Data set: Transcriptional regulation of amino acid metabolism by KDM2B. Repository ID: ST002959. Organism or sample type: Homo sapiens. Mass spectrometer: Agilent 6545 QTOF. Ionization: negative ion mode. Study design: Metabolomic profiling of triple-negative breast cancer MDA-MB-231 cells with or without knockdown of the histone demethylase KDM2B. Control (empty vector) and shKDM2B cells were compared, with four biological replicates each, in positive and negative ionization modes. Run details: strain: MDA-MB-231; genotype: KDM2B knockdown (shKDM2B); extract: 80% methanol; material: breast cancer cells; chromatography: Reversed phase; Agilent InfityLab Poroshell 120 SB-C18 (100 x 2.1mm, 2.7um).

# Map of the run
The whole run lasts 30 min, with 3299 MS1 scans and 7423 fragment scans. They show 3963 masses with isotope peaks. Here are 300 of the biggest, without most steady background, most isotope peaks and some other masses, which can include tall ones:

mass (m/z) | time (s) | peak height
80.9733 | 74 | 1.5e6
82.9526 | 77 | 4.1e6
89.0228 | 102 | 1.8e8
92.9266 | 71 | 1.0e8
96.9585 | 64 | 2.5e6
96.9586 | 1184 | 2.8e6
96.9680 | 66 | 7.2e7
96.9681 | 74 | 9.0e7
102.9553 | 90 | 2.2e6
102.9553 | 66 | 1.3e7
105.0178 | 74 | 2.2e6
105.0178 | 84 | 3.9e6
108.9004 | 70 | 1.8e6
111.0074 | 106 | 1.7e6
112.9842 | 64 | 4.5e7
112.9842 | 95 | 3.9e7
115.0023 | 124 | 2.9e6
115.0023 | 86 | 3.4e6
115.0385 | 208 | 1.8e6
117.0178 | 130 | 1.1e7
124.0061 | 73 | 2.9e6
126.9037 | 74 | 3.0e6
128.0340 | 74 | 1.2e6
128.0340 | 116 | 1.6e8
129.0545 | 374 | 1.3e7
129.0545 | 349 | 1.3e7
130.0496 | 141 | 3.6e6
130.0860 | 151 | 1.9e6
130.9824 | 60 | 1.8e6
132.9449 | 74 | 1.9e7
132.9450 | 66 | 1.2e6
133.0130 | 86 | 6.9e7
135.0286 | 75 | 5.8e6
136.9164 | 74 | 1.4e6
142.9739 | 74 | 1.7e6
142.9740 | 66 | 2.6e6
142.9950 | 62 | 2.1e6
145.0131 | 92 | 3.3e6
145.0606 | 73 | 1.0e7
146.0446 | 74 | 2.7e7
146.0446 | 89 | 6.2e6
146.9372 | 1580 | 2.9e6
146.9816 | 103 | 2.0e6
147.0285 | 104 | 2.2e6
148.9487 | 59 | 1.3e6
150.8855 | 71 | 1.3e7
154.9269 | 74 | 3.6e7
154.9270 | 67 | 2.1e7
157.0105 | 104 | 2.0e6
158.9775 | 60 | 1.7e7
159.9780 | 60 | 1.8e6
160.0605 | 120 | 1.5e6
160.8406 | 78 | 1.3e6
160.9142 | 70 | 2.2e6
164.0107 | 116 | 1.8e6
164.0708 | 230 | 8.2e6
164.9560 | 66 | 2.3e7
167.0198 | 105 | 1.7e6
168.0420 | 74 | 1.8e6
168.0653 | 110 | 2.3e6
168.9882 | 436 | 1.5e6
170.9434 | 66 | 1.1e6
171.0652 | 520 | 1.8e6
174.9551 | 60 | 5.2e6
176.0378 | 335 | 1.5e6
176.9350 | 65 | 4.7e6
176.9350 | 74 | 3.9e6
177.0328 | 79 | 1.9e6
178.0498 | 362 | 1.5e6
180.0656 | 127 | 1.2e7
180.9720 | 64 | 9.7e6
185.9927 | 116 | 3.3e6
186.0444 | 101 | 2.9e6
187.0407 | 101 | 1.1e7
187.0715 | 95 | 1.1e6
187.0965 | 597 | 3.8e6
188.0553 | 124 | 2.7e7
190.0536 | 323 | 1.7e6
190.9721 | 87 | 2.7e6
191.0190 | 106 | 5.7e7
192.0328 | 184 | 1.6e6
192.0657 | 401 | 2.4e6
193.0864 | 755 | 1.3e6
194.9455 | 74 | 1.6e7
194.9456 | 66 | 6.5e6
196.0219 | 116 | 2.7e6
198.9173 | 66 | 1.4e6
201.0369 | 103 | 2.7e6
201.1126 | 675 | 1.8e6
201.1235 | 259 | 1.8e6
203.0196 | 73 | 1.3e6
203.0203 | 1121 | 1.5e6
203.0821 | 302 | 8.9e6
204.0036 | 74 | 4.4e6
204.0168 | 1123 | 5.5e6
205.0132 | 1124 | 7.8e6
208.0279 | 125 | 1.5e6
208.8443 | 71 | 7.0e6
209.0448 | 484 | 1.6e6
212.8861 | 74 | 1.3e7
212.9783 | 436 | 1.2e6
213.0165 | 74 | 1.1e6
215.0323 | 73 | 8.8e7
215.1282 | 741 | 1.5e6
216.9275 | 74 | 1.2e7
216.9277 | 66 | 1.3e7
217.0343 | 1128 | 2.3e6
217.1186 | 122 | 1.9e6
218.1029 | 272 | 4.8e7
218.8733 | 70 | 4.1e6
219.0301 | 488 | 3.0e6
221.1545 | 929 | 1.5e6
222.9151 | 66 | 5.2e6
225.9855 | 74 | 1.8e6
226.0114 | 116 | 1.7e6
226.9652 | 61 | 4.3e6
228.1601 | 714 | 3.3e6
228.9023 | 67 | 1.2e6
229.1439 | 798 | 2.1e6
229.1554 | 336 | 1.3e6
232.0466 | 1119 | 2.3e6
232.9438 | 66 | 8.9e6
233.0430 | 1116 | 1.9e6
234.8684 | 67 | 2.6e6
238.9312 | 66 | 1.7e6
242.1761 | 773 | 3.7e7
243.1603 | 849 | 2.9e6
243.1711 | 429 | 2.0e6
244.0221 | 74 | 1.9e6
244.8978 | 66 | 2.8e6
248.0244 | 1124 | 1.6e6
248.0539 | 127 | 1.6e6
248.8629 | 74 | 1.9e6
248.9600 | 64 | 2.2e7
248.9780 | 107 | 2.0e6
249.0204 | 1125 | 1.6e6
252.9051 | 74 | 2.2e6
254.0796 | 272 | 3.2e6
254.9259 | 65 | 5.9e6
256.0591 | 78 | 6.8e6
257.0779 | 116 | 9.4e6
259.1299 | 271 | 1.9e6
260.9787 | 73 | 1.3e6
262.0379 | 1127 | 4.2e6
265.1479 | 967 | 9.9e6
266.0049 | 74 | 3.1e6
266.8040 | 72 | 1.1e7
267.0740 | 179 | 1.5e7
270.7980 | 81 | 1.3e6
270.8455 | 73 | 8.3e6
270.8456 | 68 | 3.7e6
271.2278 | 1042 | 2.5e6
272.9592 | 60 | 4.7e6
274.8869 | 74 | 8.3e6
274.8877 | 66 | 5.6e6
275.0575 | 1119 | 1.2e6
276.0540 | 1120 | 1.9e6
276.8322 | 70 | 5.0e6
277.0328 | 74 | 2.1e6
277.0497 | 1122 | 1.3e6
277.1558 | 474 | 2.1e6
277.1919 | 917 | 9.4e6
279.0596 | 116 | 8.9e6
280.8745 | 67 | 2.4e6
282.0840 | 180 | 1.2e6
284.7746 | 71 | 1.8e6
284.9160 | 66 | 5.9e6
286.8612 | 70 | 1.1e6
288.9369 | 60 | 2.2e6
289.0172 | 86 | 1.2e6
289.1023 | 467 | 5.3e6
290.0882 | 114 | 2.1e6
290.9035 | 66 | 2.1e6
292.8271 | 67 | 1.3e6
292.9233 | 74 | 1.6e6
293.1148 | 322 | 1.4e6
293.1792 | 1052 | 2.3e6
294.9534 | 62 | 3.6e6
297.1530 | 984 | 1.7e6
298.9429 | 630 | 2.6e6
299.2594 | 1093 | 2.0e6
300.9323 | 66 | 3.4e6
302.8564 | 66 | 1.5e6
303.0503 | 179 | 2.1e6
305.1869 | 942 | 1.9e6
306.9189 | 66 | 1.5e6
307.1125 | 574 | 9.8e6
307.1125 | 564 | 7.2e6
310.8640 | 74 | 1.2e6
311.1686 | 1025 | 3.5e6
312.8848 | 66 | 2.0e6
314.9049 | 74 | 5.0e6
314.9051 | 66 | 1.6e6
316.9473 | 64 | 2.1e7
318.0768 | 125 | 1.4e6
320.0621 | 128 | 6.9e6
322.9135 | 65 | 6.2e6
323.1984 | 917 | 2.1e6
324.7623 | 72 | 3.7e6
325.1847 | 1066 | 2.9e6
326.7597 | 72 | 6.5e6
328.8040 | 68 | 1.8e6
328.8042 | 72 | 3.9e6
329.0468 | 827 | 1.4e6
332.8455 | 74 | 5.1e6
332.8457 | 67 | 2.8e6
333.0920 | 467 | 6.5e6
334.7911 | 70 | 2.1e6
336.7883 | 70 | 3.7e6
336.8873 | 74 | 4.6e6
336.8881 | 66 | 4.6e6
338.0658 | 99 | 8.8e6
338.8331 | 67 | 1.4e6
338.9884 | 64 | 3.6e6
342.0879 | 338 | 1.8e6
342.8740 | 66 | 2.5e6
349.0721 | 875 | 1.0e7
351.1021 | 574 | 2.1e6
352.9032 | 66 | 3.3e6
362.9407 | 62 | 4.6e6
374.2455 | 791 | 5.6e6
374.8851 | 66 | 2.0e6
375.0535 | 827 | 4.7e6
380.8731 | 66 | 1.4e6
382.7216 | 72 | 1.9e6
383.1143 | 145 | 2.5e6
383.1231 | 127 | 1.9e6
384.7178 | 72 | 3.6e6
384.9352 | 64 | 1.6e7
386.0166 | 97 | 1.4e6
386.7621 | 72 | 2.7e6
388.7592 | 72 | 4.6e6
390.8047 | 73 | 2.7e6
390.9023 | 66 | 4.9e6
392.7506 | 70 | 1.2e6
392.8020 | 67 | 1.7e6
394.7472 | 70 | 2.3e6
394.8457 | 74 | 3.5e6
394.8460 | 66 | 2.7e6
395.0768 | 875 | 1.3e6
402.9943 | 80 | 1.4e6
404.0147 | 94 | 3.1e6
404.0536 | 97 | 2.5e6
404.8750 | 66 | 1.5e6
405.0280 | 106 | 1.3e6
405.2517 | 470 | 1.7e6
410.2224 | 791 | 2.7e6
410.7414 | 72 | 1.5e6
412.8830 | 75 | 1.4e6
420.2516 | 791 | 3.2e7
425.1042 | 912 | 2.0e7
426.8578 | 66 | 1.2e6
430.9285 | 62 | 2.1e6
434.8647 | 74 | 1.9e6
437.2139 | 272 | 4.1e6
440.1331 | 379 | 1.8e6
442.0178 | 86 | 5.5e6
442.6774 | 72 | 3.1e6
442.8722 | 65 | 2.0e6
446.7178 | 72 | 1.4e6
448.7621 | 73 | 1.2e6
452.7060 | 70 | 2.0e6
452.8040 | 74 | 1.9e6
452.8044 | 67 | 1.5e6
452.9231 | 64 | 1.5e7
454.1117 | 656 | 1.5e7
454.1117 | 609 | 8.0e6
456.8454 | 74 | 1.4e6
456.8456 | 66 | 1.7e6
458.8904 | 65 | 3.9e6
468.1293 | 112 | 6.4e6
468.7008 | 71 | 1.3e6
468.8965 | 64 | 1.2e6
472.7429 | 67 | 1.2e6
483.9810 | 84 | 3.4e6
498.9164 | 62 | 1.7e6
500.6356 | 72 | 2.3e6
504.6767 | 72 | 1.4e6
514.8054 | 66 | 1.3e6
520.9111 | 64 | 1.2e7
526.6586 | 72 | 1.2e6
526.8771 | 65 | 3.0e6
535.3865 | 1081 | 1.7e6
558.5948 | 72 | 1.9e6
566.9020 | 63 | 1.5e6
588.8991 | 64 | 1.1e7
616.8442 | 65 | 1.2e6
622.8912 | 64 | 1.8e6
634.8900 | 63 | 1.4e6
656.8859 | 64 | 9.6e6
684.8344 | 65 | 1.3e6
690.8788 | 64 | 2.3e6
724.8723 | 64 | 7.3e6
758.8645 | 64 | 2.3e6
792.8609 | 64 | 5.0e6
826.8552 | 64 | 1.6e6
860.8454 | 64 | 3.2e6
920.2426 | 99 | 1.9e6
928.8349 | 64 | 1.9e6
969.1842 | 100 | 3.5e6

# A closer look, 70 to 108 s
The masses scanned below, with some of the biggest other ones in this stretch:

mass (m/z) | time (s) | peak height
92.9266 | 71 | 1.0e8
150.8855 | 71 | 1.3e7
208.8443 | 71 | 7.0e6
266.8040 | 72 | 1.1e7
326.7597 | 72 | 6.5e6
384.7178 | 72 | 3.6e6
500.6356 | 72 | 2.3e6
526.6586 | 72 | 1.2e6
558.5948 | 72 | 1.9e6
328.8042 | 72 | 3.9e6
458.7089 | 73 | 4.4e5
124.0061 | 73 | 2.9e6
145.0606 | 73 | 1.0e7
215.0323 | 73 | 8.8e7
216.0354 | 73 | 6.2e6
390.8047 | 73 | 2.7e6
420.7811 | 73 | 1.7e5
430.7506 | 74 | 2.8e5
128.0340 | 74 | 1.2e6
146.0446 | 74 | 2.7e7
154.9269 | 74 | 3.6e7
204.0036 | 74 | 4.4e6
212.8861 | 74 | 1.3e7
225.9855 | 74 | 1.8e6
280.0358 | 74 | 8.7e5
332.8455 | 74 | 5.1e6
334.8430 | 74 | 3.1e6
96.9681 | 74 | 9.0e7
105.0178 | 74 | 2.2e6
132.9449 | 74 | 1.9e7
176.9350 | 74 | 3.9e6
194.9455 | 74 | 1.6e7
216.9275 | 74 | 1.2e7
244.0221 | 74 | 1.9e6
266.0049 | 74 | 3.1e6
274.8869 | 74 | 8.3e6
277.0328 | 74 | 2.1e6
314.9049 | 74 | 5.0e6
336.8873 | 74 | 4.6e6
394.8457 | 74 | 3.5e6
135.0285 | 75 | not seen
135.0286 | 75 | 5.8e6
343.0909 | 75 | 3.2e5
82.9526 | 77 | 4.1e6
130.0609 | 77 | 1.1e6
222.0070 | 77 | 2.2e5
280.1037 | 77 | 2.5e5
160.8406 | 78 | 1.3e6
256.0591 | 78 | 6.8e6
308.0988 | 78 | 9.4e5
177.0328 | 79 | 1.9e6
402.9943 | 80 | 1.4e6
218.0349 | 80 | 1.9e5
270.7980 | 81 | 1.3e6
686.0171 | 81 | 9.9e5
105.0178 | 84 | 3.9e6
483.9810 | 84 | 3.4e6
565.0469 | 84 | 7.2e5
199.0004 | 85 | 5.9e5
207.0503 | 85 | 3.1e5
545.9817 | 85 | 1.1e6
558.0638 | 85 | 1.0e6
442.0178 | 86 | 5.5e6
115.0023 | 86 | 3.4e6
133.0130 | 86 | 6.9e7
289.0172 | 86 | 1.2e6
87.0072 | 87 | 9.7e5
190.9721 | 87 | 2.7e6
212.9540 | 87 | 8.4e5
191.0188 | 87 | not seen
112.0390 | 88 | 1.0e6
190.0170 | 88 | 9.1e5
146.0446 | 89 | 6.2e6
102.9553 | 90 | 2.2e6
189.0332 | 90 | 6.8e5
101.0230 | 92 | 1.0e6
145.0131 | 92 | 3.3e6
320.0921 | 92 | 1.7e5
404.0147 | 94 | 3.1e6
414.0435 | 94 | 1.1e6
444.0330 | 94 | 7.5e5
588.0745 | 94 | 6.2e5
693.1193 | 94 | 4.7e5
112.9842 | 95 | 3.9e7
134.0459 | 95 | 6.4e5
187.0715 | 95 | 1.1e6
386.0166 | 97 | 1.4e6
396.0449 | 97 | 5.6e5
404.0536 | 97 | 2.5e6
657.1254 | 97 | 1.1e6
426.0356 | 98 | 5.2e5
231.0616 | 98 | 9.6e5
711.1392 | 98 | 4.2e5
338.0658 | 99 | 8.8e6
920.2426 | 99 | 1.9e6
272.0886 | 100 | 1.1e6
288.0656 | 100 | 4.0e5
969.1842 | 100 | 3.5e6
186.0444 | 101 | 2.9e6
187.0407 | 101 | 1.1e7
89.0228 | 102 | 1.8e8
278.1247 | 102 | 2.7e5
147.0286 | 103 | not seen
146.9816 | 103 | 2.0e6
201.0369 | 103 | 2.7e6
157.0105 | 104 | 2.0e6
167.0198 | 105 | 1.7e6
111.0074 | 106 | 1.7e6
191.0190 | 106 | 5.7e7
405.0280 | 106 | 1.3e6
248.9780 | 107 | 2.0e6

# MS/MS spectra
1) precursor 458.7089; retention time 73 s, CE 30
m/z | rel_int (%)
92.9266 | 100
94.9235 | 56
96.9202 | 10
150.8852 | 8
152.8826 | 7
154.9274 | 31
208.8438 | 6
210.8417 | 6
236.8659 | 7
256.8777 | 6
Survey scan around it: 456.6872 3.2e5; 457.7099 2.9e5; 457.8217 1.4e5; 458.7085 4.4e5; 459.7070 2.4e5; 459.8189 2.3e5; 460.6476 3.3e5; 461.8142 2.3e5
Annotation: Reads as inorganic or metal-containing ion.

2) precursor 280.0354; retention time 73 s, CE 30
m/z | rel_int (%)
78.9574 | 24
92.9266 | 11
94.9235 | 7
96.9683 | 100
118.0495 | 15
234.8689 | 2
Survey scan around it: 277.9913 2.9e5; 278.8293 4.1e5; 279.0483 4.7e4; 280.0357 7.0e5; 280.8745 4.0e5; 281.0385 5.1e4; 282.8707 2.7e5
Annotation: Reads as inorganic or metal-containing ion.

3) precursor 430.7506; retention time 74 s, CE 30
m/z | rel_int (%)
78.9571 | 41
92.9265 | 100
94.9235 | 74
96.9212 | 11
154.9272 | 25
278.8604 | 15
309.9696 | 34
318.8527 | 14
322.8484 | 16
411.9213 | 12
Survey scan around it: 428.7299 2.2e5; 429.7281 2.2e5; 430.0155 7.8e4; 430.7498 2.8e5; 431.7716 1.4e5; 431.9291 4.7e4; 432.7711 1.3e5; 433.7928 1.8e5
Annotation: Reads as inorganic or metal-containing ion.

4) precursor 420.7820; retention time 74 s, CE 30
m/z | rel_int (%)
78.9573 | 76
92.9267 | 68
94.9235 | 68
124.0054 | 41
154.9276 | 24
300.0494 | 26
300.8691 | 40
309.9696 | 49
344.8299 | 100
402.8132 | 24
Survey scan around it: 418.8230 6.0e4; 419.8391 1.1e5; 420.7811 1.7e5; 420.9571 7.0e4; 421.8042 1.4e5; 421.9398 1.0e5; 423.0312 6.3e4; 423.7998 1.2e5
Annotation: Reads as inorganic or metal-containing ion.

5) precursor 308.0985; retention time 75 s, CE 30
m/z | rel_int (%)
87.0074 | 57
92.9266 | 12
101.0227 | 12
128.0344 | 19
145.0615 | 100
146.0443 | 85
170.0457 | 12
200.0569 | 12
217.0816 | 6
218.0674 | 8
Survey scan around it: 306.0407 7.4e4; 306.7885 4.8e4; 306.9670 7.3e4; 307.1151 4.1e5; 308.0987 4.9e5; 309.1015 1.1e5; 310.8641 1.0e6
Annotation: Losses from the precursor: C6H10O5 to 146.0443, C6H12O6 to 128.0344. C11H18NO9-; most likely C11H19NO9 as [M-H]-. No structure assigned. Class: Carboxylic acids and derivatives.

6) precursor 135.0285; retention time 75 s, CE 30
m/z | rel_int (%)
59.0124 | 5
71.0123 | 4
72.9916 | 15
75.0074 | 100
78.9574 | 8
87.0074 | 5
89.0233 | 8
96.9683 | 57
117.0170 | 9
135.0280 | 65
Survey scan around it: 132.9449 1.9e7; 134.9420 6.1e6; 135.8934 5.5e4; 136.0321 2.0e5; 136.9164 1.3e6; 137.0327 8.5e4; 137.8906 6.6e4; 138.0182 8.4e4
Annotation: Losses from the precursor: C2H4O2 to 75.0074.

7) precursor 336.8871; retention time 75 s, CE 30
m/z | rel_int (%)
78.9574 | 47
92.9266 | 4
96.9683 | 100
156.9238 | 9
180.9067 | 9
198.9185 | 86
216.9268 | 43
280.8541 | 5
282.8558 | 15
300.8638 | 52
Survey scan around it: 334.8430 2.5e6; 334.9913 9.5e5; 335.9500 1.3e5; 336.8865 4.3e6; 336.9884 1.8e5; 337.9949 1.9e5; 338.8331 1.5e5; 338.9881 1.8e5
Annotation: Reads as inorganic or metal-containing ion.

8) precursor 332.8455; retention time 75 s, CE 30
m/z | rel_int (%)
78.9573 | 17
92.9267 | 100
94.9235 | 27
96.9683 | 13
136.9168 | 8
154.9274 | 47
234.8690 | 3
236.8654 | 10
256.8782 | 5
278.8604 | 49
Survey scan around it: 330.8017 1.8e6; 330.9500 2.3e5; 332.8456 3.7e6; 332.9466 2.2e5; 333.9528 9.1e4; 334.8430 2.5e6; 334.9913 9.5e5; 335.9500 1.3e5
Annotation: Reads as inorganic or metal-containing ion.

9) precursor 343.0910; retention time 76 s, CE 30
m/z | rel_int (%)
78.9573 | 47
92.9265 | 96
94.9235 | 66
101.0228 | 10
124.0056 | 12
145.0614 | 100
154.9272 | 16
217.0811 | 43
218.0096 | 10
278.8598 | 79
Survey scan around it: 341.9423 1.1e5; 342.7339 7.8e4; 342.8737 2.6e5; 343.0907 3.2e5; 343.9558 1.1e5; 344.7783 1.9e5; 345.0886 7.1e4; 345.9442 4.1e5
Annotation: Tentative composition C11H20ClN2O8-. This ion alone may not settle the call. Much of the strong signal is not assigned to this ion. The spectrum may be mixed.

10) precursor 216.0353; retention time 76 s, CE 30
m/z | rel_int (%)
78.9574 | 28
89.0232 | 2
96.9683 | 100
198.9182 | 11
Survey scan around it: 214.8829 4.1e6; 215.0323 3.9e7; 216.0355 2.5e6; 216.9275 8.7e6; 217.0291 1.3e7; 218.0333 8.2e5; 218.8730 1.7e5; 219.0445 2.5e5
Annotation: Reads as inorganic or metal-containing ion.

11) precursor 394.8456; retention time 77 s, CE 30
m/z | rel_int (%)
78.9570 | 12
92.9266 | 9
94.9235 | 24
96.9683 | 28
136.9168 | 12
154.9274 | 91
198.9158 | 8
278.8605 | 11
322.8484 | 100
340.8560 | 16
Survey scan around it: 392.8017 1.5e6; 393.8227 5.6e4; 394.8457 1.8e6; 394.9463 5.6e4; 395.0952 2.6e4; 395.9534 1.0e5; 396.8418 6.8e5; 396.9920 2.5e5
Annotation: Reads as inorganic or metal-containing ion.

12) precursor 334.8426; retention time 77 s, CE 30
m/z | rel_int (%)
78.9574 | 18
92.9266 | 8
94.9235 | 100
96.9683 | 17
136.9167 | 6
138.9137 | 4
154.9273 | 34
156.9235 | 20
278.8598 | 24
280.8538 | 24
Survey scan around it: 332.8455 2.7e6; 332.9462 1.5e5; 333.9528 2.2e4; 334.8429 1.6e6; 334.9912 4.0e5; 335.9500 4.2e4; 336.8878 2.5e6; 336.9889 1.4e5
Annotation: Reads as inorganic or metal-containing ion.

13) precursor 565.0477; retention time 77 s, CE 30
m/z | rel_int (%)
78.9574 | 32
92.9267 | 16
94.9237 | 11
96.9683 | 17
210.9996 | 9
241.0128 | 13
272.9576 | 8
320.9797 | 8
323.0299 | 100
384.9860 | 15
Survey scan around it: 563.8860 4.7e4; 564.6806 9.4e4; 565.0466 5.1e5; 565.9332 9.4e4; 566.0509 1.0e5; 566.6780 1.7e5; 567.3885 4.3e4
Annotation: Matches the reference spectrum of Uridine diphosphate glucose. Formula C15H24N2O17P2, ion [M-H]-, structure O=c1nc(O)ccn1C1OC(COP(=O)(O)OP(=O)(O)OC2OC(CO)C(O)C(O)C2O)C(O)C1O. Isomers are not excluded. (Pyrimidine nucleotides)

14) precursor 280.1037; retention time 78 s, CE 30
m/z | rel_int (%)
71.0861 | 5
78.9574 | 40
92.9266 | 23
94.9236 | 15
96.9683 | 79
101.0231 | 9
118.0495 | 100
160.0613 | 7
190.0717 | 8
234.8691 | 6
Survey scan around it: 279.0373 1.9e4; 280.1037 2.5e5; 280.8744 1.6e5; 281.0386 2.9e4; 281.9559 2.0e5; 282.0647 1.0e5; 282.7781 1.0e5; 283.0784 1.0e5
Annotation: Losses from the precursor: C6H10O5 to 118.0495. Tentative composition C10H18NO8-. Much of the strong signal is not assigned to this ion.

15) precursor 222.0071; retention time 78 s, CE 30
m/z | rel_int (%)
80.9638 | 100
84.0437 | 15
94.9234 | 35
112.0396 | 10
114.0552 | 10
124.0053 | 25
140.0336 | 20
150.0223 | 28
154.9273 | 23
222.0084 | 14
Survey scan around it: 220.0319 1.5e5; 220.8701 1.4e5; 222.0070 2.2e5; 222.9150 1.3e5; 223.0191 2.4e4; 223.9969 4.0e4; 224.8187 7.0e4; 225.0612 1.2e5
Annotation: Unassigned.

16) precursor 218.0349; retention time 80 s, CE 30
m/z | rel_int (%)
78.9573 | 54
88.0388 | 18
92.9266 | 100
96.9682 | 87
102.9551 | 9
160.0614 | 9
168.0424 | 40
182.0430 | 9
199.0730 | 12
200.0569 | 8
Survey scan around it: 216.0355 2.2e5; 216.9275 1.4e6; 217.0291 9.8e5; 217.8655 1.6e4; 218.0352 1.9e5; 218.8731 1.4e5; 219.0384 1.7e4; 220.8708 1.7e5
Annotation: Unknown.

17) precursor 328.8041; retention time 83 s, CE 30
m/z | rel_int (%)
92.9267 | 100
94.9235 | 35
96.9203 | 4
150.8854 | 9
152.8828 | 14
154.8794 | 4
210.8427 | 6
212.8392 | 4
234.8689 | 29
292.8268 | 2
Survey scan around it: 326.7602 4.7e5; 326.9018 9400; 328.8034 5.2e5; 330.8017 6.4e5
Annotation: Reads as inorganic or metal-containing ion.

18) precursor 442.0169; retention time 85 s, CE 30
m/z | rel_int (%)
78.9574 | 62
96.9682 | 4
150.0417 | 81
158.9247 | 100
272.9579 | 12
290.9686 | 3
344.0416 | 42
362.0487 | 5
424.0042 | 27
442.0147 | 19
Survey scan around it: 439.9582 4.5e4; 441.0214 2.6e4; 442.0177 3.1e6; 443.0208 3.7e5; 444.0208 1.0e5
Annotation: Putatively Guanosine diphosphate (C10H15N5O11P2, [M-H]-): Nc1nc(=O)c2ncn(C3OC(COP(=O)(O)OP(=O)(O)O)C(O)C3O)c2[nH]1. Belongs to Nucleosides, nucleotides, and analogues / Purine nucleotides.

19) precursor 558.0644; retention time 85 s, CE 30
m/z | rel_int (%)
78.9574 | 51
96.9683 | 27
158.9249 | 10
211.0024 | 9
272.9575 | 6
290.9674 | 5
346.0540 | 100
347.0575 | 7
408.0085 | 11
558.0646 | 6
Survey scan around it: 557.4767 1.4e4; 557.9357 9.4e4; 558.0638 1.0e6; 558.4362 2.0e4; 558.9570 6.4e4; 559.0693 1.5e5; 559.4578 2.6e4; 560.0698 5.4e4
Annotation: Neutral formula C15H23N5O14P2 ([M-H]-); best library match Adenosine 5'-diphosphoribose, SMILES Nc1ncnc2c1ncn2C1OC(COP(=O)(O)OP(=O)(O)OCC2OC(O)C(O)C2O)C(O)C1O. Alternative with the same formula: Nc1ncnc2c1ncn2C1OC(COP(=O)(O)OP(=O)(O)OCC(O)C(O)C(O)C=O)C(O)C1O. (Nucleosides, nucleotides, and analogues / Purine nucleotides)

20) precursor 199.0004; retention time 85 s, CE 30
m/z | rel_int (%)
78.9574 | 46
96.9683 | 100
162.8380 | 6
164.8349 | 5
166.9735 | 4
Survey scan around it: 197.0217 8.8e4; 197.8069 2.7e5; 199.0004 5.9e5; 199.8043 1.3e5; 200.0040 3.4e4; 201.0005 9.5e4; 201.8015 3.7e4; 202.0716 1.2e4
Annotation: C4H8O7P-; most likely C4H9O7P as [M-H]-. No structure assigned.
Structure candidates for C4H9O7P [M-H]-, most likely first:
- COC(=O)C(O)COP(=O)(O)O (in silico), p=11%
- Erythrose 4-phosphate, O=CC(O)C(O)COP(=O)(O)O, p=10%
- COC(COP(=O)(O)O)C(=O)O (in silico), p=5%
- something else, p=74%

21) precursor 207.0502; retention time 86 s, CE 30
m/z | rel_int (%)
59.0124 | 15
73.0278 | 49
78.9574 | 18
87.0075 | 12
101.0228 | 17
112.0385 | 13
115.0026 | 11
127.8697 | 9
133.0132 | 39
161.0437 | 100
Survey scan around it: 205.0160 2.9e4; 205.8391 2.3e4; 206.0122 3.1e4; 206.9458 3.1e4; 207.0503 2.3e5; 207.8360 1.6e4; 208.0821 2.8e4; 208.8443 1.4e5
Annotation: Losses from the precursor: CH2O2 to 161.0437. Tentative composition C7H11O7-.

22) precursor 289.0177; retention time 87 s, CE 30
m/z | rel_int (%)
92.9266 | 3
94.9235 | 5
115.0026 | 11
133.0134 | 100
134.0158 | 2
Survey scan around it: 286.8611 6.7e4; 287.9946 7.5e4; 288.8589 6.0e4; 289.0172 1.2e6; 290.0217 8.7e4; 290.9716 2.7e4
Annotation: Tentative composition C10H9O10-.
Structure candidates for C10H10O10 [M-H]-, most likely first:
- O=CCC1(O)CC(=O)OC(C(=O)O)CC(=O)OOC1=O, p=10%
- 1,4,7,10,13-pentaoxacyclopentadecane-2,5,8,11,14-pentone, O=C1COC(=O)COC(=O)COC(=O)COC(=O)CO1, p=4%
- something else, p=86%

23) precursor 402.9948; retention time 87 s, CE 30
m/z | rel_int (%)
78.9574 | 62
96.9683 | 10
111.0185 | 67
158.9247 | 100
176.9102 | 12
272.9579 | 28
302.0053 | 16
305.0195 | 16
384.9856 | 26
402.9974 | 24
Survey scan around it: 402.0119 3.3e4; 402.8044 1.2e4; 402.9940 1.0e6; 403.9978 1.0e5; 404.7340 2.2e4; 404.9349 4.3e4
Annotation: Uridine 5'-diphosphate, C9H14N2O12P2, [M-H]-, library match (level 2). SMILES OC1C(O)C(COP(=O)(O)OP(=O)(O)O)OC1n1ccc(O)nc1=O. Compound class: Nucleosides, nucleotides, and analogues / Pyrimidine nucleotides.

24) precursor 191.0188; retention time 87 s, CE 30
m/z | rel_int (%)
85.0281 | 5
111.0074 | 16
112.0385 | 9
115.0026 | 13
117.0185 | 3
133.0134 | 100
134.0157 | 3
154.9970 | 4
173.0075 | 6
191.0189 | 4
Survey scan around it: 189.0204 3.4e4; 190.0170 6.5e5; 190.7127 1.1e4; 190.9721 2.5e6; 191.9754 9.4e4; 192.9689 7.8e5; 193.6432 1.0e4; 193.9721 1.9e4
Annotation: The ion is C6H7O7-.

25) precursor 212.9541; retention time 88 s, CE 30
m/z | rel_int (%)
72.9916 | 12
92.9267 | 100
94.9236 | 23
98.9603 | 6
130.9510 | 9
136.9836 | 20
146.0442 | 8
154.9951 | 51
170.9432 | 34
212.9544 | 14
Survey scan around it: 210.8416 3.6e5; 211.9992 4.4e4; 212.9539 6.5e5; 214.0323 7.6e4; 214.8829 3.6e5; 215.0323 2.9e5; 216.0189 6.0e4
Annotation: Reads as inorganic or metal-containing ion.

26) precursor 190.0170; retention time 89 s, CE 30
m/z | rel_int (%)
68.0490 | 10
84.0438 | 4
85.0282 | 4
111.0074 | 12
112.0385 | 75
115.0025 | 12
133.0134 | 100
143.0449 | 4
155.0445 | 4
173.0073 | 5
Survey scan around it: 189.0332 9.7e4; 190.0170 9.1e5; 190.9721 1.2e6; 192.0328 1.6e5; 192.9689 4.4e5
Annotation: No annotation.

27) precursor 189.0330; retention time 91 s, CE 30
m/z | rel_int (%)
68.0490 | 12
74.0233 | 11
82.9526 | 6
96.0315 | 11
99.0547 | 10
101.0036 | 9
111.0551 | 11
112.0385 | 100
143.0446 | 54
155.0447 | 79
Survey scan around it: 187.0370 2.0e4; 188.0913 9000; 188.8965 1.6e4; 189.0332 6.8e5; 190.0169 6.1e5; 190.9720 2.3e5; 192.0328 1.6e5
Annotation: Losses from the precursor: H2S to 155.0447.

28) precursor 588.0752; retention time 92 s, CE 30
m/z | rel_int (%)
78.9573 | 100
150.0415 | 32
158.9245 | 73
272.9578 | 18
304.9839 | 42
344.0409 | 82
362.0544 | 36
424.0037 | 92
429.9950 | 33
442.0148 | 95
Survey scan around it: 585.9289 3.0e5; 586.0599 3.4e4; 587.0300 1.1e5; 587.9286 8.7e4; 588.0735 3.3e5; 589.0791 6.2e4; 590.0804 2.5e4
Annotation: Neutral formula C16H25N5O15P2 ([M-H]-); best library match GDP-L-fucose, SMILES c1(=O)[nH]c(N)nc2c1ncn2C1OC(COP(=O)(O)OP(=O)(O)OC2OC(C)C(O)C(O)C2O)C(O)C1O. No standard was run, so an isomer is possible. (Nucleosides, nucleotides, and analogues / Purine nucleotides)

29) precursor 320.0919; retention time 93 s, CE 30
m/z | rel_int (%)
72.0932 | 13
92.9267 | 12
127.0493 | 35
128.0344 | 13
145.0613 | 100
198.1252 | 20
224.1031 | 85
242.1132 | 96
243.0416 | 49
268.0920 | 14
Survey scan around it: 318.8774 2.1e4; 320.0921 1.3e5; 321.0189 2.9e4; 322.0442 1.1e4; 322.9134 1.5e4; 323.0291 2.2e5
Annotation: C11H18N3O6S-; most likely C11H19N3O6S as [M-H]-. No structure assigned. Class: Carboxylic acids and derivatives.

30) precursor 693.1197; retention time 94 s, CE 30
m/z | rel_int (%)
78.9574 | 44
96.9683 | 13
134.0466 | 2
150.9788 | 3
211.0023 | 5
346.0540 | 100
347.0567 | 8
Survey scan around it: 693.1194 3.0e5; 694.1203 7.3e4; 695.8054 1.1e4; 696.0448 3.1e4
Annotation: The ion is C20H27N10O14P2-. Class: Purine nucleotides.

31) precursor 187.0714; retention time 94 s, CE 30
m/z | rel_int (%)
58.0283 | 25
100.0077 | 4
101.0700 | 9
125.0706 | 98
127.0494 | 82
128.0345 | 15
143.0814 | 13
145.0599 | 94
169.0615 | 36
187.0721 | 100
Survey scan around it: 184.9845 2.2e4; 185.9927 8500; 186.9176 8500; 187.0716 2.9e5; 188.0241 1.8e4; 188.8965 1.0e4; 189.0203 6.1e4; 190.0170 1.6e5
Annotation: The ion is C7H11N2O4-. Class: Carboxylic acids and derivatives.

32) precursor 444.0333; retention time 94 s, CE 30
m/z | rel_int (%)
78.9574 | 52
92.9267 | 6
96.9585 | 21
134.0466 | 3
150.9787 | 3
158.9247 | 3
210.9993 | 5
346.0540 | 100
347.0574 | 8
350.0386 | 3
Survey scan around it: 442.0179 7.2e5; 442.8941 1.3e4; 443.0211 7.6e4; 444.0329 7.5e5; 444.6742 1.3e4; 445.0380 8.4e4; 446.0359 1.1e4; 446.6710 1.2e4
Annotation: Losses from the precursor: H3PO4 to 346.0540. C10H16N5O11P2-; most likely C10H17N5O11P2 as [M-H]-. No structure assigned.
Structure candidates for C10H17N5O11P2 [M-H]-, most likely first:
- Nc1ncnc2c1NC(O)N2C1OC(COP(=O)(O)OP(=O)(O)O)C(O)C1O, p=12%
- NC1=NC(OP(=O)(O)O)c2ncn(C3OC(COP(=O)(O)O)C(O)C3O)c2N1 (in silico), p=9%
- N=C1Nc2c(ncn2C2OC(COP(=O)(O)OP(=O)(O)O)C(O)C2O)C(O)N1, p=8%
- something else, p=71%

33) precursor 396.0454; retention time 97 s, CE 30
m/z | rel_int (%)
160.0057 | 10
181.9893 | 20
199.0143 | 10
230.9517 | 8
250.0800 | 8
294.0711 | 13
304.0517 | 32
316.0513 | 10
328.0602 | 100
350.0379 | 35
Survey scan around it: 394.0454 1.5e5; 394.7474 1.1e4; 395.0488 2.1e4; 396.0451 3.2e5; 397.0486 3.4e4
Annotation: Losses from the precursor: CH2O2 to 350.0379.

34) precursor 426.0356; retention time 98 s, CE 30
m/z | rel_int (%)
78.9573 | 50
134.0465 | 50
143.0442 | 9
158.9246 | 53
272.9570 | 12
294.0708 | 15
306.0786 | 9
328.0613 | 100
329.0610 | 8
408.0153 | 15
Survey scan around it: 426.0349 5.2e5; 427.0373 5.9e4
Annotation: Unassigned.

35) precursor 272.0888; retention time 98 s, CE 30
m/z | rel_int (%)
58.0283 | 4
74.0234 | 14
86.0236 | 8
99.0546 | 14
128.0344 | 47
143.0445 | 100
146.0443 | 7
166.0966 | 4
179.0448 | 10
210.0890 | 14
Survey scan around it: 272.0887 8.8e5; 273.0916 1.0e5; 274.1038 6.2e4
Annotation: The ion is C10H14N3O6-. Class: Carboxylic acids and derivatives.

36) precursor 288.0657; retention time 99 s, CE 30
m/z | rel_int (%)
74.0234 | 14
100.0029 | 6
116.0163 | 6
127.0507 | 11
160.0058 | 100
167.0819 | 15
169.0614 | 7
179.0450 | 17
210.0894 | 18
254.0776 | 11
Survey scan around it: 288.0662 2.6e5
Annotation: C10H14N3O5S-; most likely C10H15N3O5S as [M-H]-. No structure assigned. Class: Carboxylic acids and derivatives.
Structure candidates for C10H15N3O5S [M-H]-, most likely first:
- O=C(O)CNC(=O)C(CS)NC(=O)C1CCC(=O)N1 (in silico), p=12%
- O=C(O)CNC(=O)C(CS)NC1=NC(C(=O)O)CC1, p=5%
- NC(CCC1=NC(C(=O)NCC(=O)O)CS1)C(=O)O, p=5%
- NC1CCC(=O)NC(C(=O)NCC(=O)O)CSC1=O, p=4%
- O=C(O)CNC(=O)C1CSC2(CCC(C(=O)O)N2)N1, p=3%
- something else, p=71%

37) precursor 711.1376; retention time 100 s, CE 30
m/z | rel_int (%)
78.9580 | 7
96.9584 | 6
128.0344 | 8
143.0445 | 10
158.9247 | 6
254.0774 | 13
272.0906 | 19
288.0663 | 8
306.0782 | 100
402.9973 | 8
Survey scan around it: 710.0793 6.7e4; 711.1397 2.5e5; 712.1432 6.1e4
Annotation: Unknown.

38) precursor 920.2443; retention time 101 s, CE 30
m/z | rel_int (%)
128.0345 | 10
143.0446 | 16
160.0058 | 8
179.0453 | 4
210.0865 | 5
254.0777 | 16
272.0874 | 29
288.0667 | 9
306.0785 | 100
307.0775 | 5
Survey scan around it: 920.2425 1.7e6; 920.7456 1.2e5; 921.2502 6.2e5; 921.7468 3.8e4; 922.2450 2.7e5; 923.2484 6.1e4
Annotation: No confident match or formula.

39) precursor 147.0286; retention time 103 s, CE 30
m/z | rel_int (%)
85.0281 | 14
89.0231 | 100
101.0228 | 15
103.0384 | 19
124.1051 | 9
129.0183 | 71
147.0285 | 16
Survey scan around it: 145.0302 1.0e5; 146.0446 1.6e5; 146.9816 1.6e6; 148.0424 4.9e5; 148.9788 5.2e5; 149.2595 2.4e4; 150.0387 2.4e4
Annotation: The ion is C5H7O5-.

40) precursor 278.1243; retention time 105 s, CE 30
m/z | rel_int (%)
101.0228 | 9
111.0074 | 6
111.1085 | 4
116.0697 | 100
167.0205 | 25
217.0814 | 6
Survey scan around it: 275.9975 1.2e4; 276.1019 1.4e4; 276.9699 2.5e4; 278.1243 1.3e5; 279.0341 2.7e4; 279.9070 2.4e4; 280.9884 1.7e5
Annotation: Losses from the precursor: C6H10O5 to 116.0697.

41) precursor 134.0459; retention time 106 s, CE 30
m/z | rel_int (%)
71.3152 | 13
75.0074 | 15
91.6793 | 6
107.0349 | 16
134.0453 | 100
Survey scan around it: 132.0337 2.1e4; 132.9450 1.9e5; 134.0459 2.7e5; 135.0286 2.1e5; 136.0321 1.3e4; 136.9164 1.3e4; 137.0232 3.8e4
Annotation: Losses from the precursor: HCN to 107.0349. C4H8NO4-; most likely C4H9NO4 as [M-H]-. No structure assigned. A better scan would help confirm this.
Structure candidates for C4H9NO4 [M-H]-, most likely first:
- 3-amino-2,3-dihydroxybutanoic acid, CC(N)(O)C(O)C(=O)O, p=10%
- 2-(2-hydroxyethylamino)oxyacetic acid, O=C(O)CONCCO, p=3%
- 2-[2-(hydroxyamino)ethoxy]acetic acid, O=C(O)COCCNO, p=3%
- 2-(methoxymethylamino)oxyacetic acid, COCNOCC(=O)O, p=3%
- something else, p=81%

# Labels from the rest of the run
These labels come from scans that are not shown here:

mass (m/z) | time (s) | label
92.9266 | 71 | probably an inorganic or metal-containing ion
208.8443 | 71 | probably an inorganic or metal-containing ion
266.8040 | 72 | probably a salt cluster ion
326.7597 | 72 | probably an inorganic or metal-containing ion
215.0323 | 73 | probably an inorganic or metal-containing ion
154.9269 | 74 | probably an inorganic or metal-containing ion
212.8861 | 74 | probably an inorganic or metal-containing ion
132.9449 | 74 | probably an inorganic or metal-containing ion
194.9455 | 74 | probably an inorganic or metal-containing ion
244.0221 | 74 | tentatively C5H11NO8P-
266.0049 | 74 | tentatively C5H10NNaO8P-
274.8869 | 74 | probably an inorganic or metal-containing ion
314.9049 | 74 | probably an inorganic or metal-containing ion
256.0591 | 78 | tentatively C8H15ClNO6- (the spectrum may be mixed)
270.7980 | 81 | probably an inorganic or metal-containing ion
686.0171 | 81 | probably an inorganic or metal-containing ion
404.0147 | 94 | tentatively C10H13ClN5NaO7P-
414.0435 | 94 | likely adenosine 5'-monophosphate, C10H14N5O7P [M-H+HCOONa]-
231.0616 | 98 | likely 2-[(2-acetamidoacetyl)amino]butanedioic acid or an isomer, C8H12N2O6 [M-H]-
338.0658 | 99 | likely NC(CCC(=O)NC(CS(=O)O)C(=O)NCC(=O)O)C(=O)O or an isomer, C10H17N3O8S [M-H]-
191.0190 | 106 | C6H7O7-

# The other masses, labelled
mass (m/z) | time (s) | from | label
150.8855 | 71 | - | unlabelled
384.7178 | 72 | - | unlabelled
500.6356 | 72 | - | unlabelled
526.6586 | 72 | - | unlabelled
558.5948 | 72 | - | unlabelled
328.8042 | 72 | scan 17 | probably an inorganic or metal-containing ion
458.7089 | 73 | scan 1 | probably an inorganic or metal-containing ion
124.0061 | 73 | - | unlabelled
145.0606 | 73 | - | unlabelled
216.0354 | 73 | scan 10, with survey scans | probably an isotope peak of 215.0323
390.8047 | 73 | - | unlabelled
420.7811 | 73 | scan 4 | probably an inorganic or metal-containing ion
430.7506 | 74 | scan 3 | probably an inorganic or metal-containing ion
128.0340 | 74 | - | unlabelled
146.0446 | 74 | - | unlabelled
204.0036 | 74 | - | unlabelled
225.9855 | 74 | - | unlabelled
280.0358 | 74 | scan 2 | probably an inorganic or metal-containing ion
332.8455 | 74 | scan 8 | probably an inorganic or metal-containing ion
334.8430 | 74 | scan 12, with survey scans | probably an isotope peak of 332.8455
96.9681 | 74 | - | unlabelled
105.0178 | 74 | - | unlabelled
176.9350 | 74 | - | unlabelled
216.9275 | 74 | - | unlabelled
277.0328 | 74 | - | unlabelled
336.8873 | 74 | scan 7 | probably an inorganic or metal-containing ion
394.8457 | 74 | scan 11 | probably an inorganic or metal-containing ion
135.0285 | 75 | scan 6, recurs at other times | unlabelled (perhaps background, or a peak's tail)
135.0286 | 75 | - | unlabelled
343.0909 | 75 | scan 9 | tentatively C11H20ClN2O8- (the spectrum may be mixed)
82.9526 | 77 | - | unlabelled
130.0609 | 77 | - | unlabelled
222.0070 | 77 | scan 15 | unlabelled
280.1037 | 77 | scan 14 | tentatively C10H18NO8- (the spectrum may be mixed)
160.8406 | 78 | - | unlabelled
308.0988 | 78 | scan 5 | probably C11H19NO9 [M-H]-
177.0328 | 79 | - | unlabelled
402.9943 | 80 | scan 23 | putatively Uridine 5'-diphosphate, C9H14N2O12P2 [M-H]-
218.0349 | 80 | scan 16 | unlabelled
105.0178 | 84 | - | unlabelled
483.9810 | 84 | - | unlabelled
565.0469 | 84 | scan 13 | putatively Uridine diphosphate glucose or an isomer, C15H24N2O17P2 [M-H]-
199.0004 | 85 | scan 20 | probably C4H9O7P [M-H]-
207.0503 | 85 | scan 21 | tentatively C7H11O7-
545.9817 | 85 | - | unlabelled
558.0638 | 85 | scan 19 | putatively Adenosine 5'-diphosphoribose or an isomer, C15H23N5O14P2 [M-H]-
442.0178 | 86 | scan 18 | putatively Guanosine diphosphate, C10H15N5O11P2 [M-H]-
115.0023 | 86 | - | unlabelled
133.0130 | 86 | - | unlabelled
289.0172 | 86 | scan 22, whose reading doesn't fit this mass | unlabelled
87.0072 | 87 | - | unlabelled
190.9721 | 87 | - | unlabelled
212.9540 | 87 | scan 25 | probably an inorganic or metal-containing ion
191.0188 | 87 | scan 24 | C6H7O7- (not in the survey scan, so doubtful)
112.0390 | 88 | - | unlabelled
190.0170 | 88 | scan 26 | unlabelled
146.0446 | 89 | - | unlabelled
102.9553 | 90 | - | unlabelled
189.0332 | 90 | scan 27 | unlabelled
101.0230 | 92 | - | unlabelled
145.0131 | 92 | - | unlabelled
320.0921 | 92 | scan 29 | probably C11H19N3O6S [M-H]-
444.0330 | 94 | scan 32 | probably C10H17N5O11P2 [M-H]-
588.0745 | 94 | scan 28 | putatively GDP-L-fucose or an isomer, C16H25N5O15P2 [M-H]-
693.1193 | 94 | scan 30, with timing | probably [2M-H]- of the molecule that gives 414.0435 (likely adenosine 5'-monophosphate)
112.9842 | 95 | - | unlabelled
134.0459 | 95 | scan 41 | probably C4H9NO4 [M-H]-
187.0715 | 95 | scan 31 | C7H11N2O4-
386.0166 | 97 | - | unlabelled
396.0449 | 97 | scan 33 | unlabelled
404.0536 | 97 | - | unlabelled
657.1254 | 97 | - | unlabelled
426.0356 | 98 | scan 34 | unlabelled
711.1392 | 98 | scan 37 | unlabelled
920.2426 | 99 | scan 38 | unlabelled
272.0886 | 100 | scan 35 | C10H14N3O6-
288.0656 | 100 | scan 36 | probably C10H15N3O5S [M-H]-
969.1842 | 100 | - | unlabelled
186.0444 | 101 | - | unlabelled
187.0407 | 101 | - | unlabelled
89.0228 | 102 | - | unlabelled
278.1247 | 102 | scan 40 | unlabelled
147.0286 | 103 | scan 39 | C5H7O5- (not in the survey scan, so doubtful)
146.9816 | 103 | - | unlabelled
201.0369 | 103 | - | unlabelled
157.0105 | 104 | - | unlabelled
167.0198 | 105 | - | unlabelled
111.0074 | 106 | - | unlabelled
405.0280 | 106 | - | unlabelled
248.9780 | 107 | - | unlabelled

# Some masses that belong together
- At 94 s, 2 masses probably come from one molecule, likely adenosine 5'-monophosphate (C10H14N5O7P): 414.0435 [M-H+HCOONa]- and 693.1193 [2M-H]-.